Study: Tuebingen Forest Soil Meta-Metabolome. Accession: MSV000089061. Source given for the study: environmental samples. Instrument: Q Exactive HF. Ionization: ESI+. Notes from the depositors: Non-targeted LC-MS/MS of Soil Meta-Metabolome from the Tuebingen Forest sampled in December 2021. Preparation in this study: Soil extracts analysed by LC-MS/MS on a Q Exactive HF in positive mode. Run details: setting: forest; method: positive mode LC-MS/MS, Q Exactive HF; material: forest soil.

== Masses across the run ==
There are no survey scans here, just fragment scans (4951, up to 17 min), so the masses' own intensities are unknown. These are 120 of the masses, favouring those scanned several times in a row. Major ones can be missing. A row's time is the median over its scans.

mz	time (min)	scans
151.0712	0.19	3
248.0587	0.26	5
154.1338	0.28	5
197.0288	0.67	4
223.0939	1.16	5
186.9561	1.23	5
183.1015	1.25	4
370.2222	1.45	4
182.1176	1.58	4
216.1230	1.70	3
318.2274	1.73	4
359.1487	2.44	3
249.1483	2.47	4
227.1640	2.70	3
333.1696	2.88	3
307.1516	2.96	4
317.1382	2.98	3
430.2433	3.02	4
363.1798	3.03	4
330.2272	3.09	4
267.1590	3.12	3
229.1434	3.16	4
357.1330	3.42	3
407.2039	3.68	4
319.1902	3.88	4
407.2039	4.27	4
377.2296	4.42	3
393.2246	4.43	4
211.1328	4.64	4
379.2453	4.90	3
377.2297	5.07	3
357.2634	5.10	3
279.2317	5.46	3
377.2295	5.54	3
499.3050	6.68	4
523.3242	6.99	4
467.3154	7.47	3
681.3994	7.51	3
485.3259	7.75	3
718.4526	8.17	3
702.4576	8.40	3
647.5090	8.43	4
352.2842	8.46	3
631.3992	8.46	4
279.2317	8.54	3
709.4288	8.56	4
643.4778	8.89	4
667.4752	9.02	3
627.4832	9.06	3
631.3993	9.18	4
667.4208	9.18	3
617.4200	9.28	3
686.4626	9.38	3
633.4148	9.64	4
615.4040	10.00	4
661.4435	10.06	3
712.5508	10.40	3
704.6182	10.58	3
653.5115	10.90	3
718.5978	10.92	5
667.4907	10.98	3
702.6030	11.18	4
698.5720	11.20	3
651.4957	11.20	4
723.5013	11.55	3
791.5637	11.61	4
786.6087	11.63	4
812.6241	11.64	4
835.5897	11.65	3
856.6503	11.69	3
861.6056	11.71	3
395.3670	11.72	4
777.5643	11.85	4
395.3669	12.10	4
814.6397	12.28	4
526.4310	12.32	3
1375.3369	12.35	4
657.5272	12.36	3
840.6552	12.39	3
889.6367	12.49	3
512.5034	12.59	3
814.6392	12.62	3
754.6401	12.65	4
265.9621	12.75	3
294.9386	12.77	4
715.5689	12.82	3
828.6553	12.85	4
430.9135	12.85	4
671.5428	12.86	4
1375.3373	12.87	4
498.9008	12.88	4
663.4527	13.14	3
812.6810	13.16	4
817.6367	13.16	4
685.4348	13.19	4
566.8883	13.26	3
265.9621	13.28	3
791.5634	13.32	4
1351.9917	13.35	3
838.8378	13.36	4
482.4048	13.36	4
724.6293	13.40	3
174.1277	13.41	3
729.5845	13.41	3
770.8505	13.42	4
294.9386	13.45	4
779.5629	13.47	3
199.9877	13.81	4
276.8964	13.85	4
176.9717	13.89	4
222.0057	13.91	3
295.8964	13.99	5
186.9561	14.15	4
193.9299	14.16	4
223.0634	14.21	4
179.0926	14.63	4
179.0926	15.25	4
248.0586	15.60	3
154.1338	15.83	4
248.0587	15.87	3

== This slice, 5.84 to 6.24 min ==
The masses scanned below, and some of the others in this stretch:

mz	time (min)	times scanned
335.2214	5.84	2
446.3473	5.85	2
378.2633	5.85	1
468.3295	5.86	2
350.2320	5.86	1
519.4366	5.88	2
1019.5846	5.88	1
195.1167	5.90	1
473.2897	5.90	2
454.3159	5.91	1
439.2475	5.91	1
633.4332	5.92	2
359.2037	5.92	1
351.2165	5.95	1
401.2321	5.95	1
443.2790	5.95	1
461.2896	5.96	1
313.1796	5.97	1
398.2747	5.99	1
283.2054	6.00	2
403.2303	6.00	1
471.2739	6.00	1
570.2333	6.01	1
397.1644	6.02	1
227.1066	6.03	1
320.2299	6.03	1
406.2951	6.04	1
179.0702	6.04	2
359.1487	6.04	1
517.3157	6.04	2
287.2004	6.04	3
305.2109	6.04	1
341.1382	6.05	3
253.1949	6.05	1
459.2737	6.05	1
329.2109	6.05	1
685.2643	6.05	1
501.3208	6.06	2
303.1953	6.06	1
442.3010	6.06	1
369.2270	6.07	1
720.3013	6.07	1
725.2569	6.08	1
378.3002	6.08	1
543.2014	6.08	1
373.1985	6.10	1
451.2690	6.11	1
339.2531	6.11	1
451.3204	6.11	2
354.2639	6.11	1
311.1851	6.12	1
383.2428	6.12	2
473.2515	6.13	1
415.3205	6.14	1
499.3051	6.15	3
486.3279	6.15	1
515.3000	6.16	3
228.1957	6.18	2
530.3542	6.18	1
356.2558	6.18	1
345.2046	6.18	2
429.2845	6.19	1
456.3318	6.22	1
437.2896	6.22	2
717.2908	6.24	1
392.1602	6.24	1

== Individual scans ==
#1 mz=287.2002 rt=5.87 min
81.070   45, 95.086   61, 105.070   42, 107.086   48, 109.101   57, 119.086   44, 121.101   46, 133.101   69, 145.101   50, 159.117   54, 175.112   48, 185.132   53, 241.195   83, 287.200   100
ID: The ion is C19H27O2+. Confidence 1.00.
Peaks:
- 81.070 = C6H9+
- 95.086 = C7H11+ (C12H16O2 lost)
- 105.070 = C8H9+ (C11H18O2 lost)
- 107.086 = C8H11+ (C11H16O2 lost)
- 109.101 = C8H13+ (C11H14O2 lost)
- 119.086 = C9H11+ (C10H16O2 lost)
- 175.112 = C12H15O+ (C7H12O lost)
- 185.132 = C14H17+ (C5H10O2 lost)
- 241.195 = C18H25+ (CH2O2 lost)
- 287.200 = C19H27O2+ precursor

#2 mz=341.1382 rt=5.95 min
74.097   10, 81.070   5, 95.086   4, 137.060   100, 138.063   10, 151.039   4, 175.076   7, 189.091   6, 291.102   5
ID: The ion is C20H21O5+. Confidence 1.00.
Peaks:
- 81.070 = C6H9+
- 95.086 = C7H11+
- 137.060 = C8H9O2+
- 151.039 = C8H7O3+ (C12H14O2 lost)
- 175.076 = C11H11O2+ (C9H10O3 lost)
- 189.091 = C12H13O2+ (C8H8O3 lost)
- 291.102 = C19H15O3+

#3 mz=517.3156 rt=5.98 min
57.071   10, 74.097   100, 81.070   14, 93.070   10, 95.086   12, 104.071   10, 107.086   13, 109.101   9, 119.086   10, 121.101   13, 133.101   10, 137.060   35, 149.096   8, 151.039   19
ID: Tentative composition C30H45O7+. Confidence 0.82.
Peaks:
- 57.071 = C4H9+
- 81.070 = C6H9+
- 93.070 = C7H9+
- 95.086 = C7H11+
- 107.086 = C8H11+
- 109.101 = C8H13+
- 119.086 = C9H11+
- 137.060 = C8H9O2+
- 151.039 = C8H7O3+

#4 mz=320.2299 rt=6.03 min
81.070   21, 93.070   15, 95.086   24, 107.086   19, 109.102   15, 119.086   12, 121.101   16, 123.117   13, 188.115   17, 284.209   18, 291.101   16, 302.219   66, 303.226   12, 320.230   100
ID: C20H31O3+; most likely C20H30O3 as [M+H]+. No structure assigned. The selected precursor is its M+1 isotope peak. Confidence 0.71.

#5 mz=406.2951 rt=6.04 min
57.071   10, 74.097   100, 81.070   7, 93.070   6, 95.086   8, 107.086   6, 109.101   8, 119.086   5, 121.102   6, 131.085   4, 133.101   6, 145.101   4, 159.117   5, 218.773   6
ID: Tentative composition C24H40NO4+. This ion alone may not settle the call. Confidence 0.57.
Peaks:
- 57.071 = C4H9+
- 74.097 = C4H12N+
- 81.070 = C6H9+
- 93.070 = C7H9+
- 95.086 = C7H11+
- 107.086 = C8H11+
- 109.101 = C8H13+
- 119.086 = C9H11+

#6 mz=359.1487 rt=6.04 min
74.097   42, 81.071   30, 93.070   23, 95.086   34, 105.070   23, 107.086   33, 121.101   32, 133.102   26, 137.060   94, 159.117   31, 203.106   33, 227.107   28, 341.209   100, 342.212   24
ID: Tentative composition C20H23O6+. Confidence 0.83.
Peaks:
- 81.071 = C6H9+
- 93.070 = C7H9+
- 95.086 = C7H11+
- 105.070 = C8H9+
- 107.086 = C8H11+
- 137.060 = C8H9O2+
- 203.106 = C13H15O2+ (C7H8O4 lost)
- 227.107 = C15H15O2+ (C5H8O4 lost)

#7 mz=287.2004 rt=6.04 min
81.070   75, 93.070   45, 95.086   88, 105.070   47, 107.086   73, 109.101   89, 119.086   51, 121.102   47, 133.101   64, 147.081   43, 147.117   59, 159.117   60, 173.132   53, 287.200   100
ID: The ion is C19H27O2+. Confidence 1.00.
Peaks:
- 81.070 = C6H9+
- 93.070 = C7H9+ (C12H18O2 lost)
- 95.086 = C7H11+ (C12H16O2 lost)
- 105.070 = C8H9+ (C11H18O2 lost)
- 107.086 = C8H11+ (C11H16O2 lost)
- 109.101 = C8H13+ (C11H14O2 lost)
- 119.086 = C9H11+ (C10H16O2 lost)
- 147.081 = C10H11O+ (C9H16O lost)
- 287.200 = C19H27O2+ precursor

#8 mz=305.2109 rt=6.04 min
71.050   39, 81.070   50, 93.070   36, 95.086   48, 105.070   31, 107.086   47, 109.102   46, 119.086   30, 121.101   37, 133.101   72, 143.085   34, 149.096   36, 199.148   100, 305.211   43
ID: C19H29O3+; most likely C19H28O3 as [M+H]+. No structure assigned. Confidence 0.91.
Peaks:
- 71.050 = C4H7O+
- 81.070 = C6H9+
- 93.070 = C7H9+
- 95.086 = C7H11+
- 105.070 = C8H9+
- 107.086 = C8H11+ (C11H18O3 lost)
- 109.102 = C8H13+ (C11H16O3 lost)
- 119.086 = C9H11+ (C10H18O3 lost)
- 143.085 = C11H11+ (C8H18O3 lost)
- 199.148 = C15H19+ (C4H10O3 lost)
- 305.211 = C19H29O3+ precursor

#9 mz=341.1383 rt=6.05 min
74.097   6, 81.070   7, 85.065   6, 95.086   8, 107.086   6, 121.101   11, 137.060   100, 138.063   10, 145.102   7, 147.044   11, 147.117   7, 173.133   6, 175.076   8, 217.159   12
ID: The ion is C20H21O5+. Confidence 1.00.
Peaks:
- 81.070 = C6H9+
- 85.065 = C5H9O+
- 95.086 = C7H11+
- 107.086 = C8H11+
- 137.060 = C8H9O2+
- 147.044 = C9H7O2+ (C11H14O3 lost)
- 175.076 = C11H11O2+ (C9H10O3 lost)

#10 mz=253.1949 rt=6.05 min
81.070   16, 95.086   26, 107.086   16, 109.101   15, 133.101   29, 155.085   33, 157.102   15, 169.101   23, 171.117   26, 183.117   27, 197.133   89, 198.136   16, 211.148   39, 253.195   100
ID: The ion is C19H25+. Confidence 1.00.
Peaks:
- 81.070 = C6H9+ (C13H16 lost)
- 95.086 = C7H11+ (C12H14 lost)
- 107.086 = C8H11+ (C11H14 lost)
- 109.101 = C8H13+ (C11H12 lost)
- 155.085 = C12H11+ (C7H14 lost)
- 169.101 = C13H13+ (C6H12 lost)
- 183.117 = C14H15+ (C5H10 lost)
- 197.133 = C15H17+ (C4H8 lost)
- 211.148 = C16H19+ (C3H6 lost)
- 253.195 = C19H25+ precursor

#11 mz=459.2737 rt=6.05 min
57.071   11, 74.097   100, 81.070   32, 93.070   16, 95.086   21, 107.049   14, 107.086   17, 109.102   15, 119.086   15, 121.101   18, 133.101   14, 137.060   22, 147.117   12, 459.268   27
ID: Tentative composition C27H39O6+. The call may need more than this one scan. Confidence 0.75.
Peaks:
- 57.071 = C4H9+
- 81.070 = C6H9+
- 93.070 = C7H9+
- 95.086 = C7H11+
- 107.049 = C7H7O+
- 107.086 = C8H11+
- 109.102 = C8H13+
- 119.086 = C9H11+
- 137.060 = C8H9O2+

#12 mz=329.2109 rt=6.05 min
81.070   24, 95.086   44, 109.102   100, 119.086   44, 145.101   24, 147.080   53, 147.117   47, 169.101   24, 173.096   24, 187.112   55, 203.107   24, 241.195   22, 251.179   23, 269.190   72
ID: The ion is C21H29O3+. Confidence 1.00.
Peaks:
- 81.070 = C6H9+
- 95.086 = C7H11+
- 109.102 = C8H13+
- 119.086 = C9H11+
- 147.080 = C10H11O+ (C11H18O2 lost)
- 169.101 = C13H13+ (C8H16O3 lost)
- 173.096 = C12H13O+ (C9H16O2 lost)
- 187.112 = C13H15O+ (C8H14O2 lost)
- 203.107 = C13H15O2+ (C8H14O lost)
- 241.195 = C18H25+ (C3H4O3 lost)
- 251.179 = C19H23+ (C2H6O3 lost)
- 269.190 = C19H25O+ (C2H4O2 lost)

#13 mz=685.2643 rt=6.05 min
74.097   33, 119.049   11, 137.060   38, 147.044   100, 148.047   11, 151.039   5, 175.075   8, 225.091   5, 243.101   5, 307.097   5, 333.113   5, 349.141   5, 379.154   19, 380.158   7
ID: C39H41O11+; most likely C39H40O11 as [M+H]+. No structure assigned. Confidence 0.83.
Peaks:
- 119.049 = C8H7O+
- 137.060 = C8H9O2+
- 147.044 = C9H7O2+
- 151.039 = C8H7O3+
- 175.075 = C11H11O2+
- 225.091 = C15H13O2+
- 243.101 = C15H15O3+
- 307.097 = C19H15O4+
- 333.113 = C21H17O4+
- 379.154 = C23H23O5+

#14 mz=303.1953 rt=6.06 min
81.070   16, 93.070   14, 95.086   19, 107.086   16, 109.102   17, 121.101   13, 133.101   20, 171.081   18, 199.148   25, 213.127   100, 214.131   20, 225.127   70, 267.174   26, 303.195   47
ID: The ion is C19H27O3+. Confidence 0.99.
Peaks:
- 81.070 = C6H9+
- 93.070 = C7H9+
- 95.086 = C7H11+
- 107.086 = C8H11+ (C11H16O3 lost)
- 109.102 = C8H13+ (C11H14O3 lost)
- 171.081 = C12H11O+ (C7H16O2 lost)
- 199.148 = C15H19+ (C4H8O3 lost)
- 213.127 = C15H17O+ (C4H10O2 lost)
- 225.127 = C16H17O+
- 267.174 = C19H23O+ (2 H2O lost)
- 303.195 = C19H27O3+ precursor

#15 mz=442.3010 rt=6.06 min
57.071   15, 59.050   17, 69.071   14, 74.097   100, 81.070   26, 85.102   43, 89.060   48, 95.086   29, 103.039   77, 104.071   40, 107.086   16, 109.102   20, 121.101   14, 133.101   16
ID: The ion is C20H44NO9+. A better scan would help confirm this. Confidence 0.97.
Peaks:
- 57.071 = C4H9+
- 59.050 = C3H7O+
- 69.071 = C5H9+
- 81.070 = C6H9+
- 85.102 = C6H13+
- 89.060 = C4H9O2+
- 95.086 = C7H11+
- 103.039 = C4H7O3+
- 107.086 = C8H11+
- 109.102 = C8H13+

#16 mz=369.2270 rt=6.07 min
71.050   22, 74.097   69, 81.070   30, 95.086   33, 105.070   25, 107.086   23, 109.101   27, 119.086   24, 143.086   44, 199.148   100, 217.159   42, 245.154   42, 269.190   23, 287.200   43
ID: Tentative composition C20H33O6+. Confidence 0.90.
Candidates for C20H32O6 [M+H]+, with the chance of each:
- Rhomotoxin, CC1(O)CC23CC(O)C4(O)C(C5OC5C4(C)C)C(C)(O)C2CCC1C3O 14%
- something else 86%
Peaks:
- 71.050 = C4H7O+
- 81.070 = C6H9+
- 95.086 = C7H11+
- 105.070 = C8H9+
- 107.086 = C8H11+
- 109.101 = C8H13+
- 119.086 = C9H11+
- 143.086 = C11H11+
- 199.148 = C15H19+
- 217.159 = C15H21O+ (C5H12O5 lost)
- 269.190 = C19H25O+
- 287.200 = C19H27O2+

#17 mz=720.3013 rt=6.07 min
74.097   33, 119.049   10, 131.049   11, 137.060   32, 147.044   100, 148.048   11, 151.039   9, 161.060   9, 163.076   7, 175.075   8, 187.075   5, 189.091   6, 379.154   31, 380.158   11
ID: The ion is C39H46NO12+. Confidence 0.99.
Peaks:
- 119.049 = C8H7O+
- 131.049 = C9H7O+
- 137.060 = C8H9O2+
- 147.044 = C9H7O2+
- 151.039 = C8H7O3+
- 161.060 = C10H9O2+
- 163.076 = C10H11O2+
- 175.075 = C11H11O2+
- 189.091 = C12H13O2+
- 379.154 = C23H23O5+

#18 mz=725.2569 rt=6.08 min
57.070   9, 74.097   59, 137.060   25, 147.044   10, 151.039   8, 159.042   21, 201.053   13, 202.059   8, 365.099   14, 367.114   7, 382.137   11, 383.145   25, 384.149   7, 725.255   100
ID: C39H42NaO12+; most likely C39H42O12 as [M+Na]+. No structure assigned. This ion alone may not settle the call. Confidence 0.92.
Peaks:
- 57.070 = C4H9+
- 137.060 = C8H9O2+
- 147.044 = C9H7O2+
- 151.039 = C8H7O3+
- 159.042 = C8H8NaO2+
- 201.053 = C10H10NaO3+
- 365.099 = C19H18NaO6+
- 725.255 = C39H42NaO12+ precursor

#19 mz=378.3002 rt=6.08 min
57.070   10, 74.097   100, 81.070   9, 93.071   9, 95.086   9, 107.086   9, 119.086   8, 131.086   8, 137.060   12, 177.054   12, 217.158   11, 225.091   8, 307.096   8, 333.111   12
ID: The ion is C23H40NO3+. Confidence 0.97.
Peaks:
- 57.070 = C4H9+
- 81.070 = C6H9+
- 93.071 = C7H9+
- 95.086 = C7H11+
- 107.086 = C8H11+
- 119.086 = C9H11+
- 137.060 = C8H9O2+
- 177.054 = C10H9O3+

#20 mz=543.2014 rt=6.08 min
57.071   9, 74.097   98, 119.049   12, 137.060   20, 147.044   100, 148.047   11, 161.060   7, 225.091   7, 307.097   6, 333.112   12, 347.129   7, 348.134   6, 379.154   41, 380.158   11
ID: Small ions: 137.060 C8H9O2+.

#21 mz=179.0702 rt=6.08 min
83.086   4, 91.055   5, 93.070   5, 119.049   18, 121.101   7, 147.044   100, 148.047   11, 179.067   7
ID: The ion is C10H11O3+. Confidence 1.00.
Peaks:
- 91.055 = C7H7+ (C3H4O3 lost)
- 93.070 = C7H9+ (C3H2O3 lost)
- 119.049 = C8H7O+ (C2H4O2 lost)
- 147.044 = C9H7O2+ (CH4O lost)

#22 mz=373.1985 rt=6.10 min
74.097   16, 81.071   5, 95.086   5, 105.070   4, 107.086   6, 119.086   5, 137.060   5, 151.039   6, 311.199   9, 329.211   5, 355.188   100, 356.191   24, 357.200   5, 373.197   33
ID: C20H30NaO5+; most likely C20H30O5 as [M+Na]+. No structure assigned. Confidence 0.73.
Peaks:
- 81.071 = C6H9+
- 95.086 = C7H11+
- 105.070 = C8H9+
- 107.086 = C8H11+
- 119.086 = C9H11+
- 137.060 = C8H9O2+
- 151.039 = C8H7O3+
- 311.199 = C19H28NaO2+ (CH2O3 lost)
- 355.188 = C20H28NaO4+ (H2O lost)
- 373.197 = C20H30NaO5+ precursor

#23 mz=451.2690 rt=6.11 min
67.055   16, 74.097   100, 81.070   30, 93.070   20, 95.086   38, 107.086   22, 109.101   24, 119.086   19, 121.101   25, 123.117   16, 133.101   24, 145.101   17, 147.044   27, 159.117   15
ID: Small ions: 119.086 C9H11+, 109.101 C8H13+, 107.086 C8H11+, 95.086 C7H11+, 93.070 C7H9+, 81.070 C6H9+.

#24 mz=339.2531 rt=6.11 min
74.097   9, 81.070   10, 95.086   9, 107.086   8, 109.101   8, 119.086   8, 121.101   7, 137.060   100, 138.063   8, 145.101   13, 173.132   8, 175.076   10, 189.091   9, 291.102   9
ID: C20H35O4+; most likely C20H34O4 as [M+H]+. No structure assigned. Confidence 0.87.
Peaks:
- 81.070 = C6H9+
- 95.086 = C7H11+
- 107.086 = C8H11+
- 109.101 = C8H13+
- 119.086 = C9H11+
- 137.060 = C8H9O2+
- 175.076 = C11H11O2+

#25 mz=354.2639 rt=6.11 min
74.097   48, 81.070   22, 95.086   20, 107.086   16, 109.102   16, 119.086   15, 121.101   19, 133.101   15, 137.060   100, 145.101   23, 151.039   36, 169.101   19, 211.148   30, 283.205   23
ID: Tentative composition C20H36NO4+. Confidence 0.83.
Peaks:
- 81.070 = C6H9+
- 95.086 = C7H11+
- 107.086 = C8H11+
- 109.102 = C8H13+
- 119.086 = C9H11+
- 137.060 = C8H9O2+
- 151.039 = C8H7O3+
- 169.101 = C13H13+
- 283.205 = C20H27O+

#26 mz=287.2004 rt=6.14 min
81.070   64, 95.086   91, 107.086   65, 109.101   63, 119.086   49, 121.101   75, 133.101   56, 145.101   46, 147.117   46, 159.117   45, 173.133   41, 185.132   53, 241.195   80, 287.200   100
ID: The ion is C19H27O2+. Confidence 0.99.
Peaks:
- 81.070 = C6H9+
- 95.086 = C7H11+ (C12H16O2 lost)
- 107.086 = C8H11+ (C11H16O2 lost)
- 109.101 = C8H13+ (C11H14O2 lost)
- 119.086 = C9H11+ (C10H16O2 lost)
- 185.132 = C14H17+ (C5H10O2 lost)
- 241.195 = C18H25+ (CH2O2 lost)
- 287.200 = C19H27O2+ precursor

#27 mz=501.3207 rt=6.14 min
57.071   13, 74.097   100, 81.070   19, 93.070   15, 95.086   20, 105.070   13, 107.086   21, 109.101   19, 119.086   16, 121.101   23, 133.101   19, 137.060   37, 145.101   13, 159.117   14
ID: The ion is C30H45O6+. Confidence 0.97.
Peaks:
- 57.071 = C4H9+
- 81.070 = C6H9+
- 93.070 = C7H9+
- 95.086 = C7H11+
- 105.070 = C8H9+
- 107.086 = C8H11+
- 109.101 = C8H13+
- 119.086 = C9H11+
- 137.060 = C8H9O2+

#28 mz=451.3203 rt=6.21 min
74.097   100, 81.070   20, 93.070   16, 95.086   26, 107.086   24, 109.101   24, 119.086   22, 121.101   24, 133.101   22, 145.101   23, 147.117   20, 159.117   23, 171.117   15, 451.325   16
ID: The ion is C30H43O3+. Confidence 0.99.
Peaks:
- 81.070 = C6H9+
- 93.070 = C7H9+
- 95.086 = C7H11+
- 107.086 = C8H11+
- 109.101 = C8H13+
- 119.086 = C9H11+
- 451.325 = C30H43O3+ precursor

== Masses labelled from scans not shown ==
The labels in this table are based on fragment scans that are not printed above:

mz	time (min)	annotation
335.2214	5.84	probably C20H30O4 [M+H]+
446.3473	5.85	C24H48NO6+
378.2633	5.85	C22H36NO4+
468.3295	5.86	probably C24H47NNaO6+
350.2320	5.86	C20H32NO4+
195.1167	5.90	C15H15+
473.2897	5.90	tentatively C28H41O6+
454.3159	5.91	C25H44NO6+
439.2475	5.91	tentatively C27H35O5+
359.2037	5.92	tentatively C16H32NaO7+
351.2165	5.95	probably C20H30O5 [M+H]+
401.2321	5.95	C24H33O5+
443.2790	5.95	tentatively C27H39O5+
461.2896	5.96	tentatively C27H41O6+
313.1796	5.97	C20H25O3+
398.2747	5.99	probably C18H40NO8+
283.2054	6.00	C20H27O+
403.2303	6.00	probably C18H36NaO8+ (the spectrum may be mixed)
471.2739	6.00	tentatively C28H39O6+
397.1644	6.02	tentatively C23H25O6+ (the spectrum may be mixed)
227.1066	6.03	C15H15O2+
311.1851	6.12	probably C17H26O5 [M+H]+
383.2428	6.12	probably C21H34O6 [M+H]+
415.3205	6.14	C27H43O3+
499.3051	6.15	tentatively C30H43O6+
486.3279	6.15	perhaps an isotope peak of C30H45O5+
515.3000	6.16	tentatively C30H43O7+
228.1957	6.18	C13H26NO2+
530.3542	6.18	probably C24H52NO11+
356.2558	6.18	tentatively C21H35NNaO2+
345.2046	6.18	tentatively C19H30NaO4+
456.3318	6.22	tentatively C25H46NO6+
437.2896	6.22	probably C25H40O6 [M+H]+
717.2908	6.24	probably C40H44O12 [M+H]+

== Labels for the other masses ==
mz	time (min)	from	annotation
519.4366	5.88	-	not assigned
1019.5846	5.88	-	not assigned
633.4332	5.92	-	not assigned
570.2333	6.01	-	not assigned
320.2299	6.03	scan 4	perhaps an isotope peak of C20H31O3+
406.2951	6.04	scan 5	tentatively C24H40NO4+
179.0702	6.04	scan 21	C10H11O3+
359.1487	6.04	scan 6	tentatively C20H23O6+
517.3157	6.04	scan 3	tentatively C30H45O7+
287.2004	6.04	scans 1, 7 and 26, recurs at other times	C19H27O2+ (perhaps background, or a peak's tail)
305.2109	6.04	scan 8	probably C19H28O3 [M+H]+
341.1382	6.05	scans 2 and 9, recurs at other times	C20H21O5+ (perhaps background, or a peak's tail)
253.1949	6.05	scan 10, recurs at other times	C19H25+ (perhaps background, or a peak's tail)
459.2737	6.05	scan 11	tentatively C27H39O6+
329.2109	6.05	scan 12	C21H29O3+
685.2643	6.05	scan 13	probably C39H40O11 [M+H]+
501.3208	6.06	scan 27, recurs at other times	C30H45O6+ (perhaps background, or a peak's tail)
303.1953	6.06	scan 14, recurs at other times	C19H27O3+ (perhaps background, or a peak's tail)
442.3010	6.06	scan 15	probably C20H44NO9+
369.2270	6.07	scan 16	tentatively C20H33O6+
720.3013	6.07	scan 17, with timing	probably [M+NH4]+ of the molecule that gives 725.2569 (C39H42O12)
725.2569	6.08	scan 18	probably C39H42O12 [M+Na]+
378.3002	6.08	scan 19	C23H40NO3+
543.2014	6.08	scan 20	not assigned
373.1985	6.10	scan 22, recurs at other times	probably C20H30O5 [M+Na]+ (perhaps background, or a peak's tail)
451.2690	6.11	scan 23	not assigned
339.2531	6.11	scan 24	probably C20H34O4 [M+H]+
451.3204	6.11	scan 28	C30H43O3+
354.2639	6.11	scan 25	tentatively C20H36NO4+
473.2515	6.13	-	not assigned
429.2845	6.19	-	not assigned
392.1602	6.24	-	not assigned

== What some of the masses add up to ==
- At 6.08 min, 2 masses probably come from one molecule, C39H42O12: 725.2569 [M+Na]+ and 720.3013 [M+NH4]+.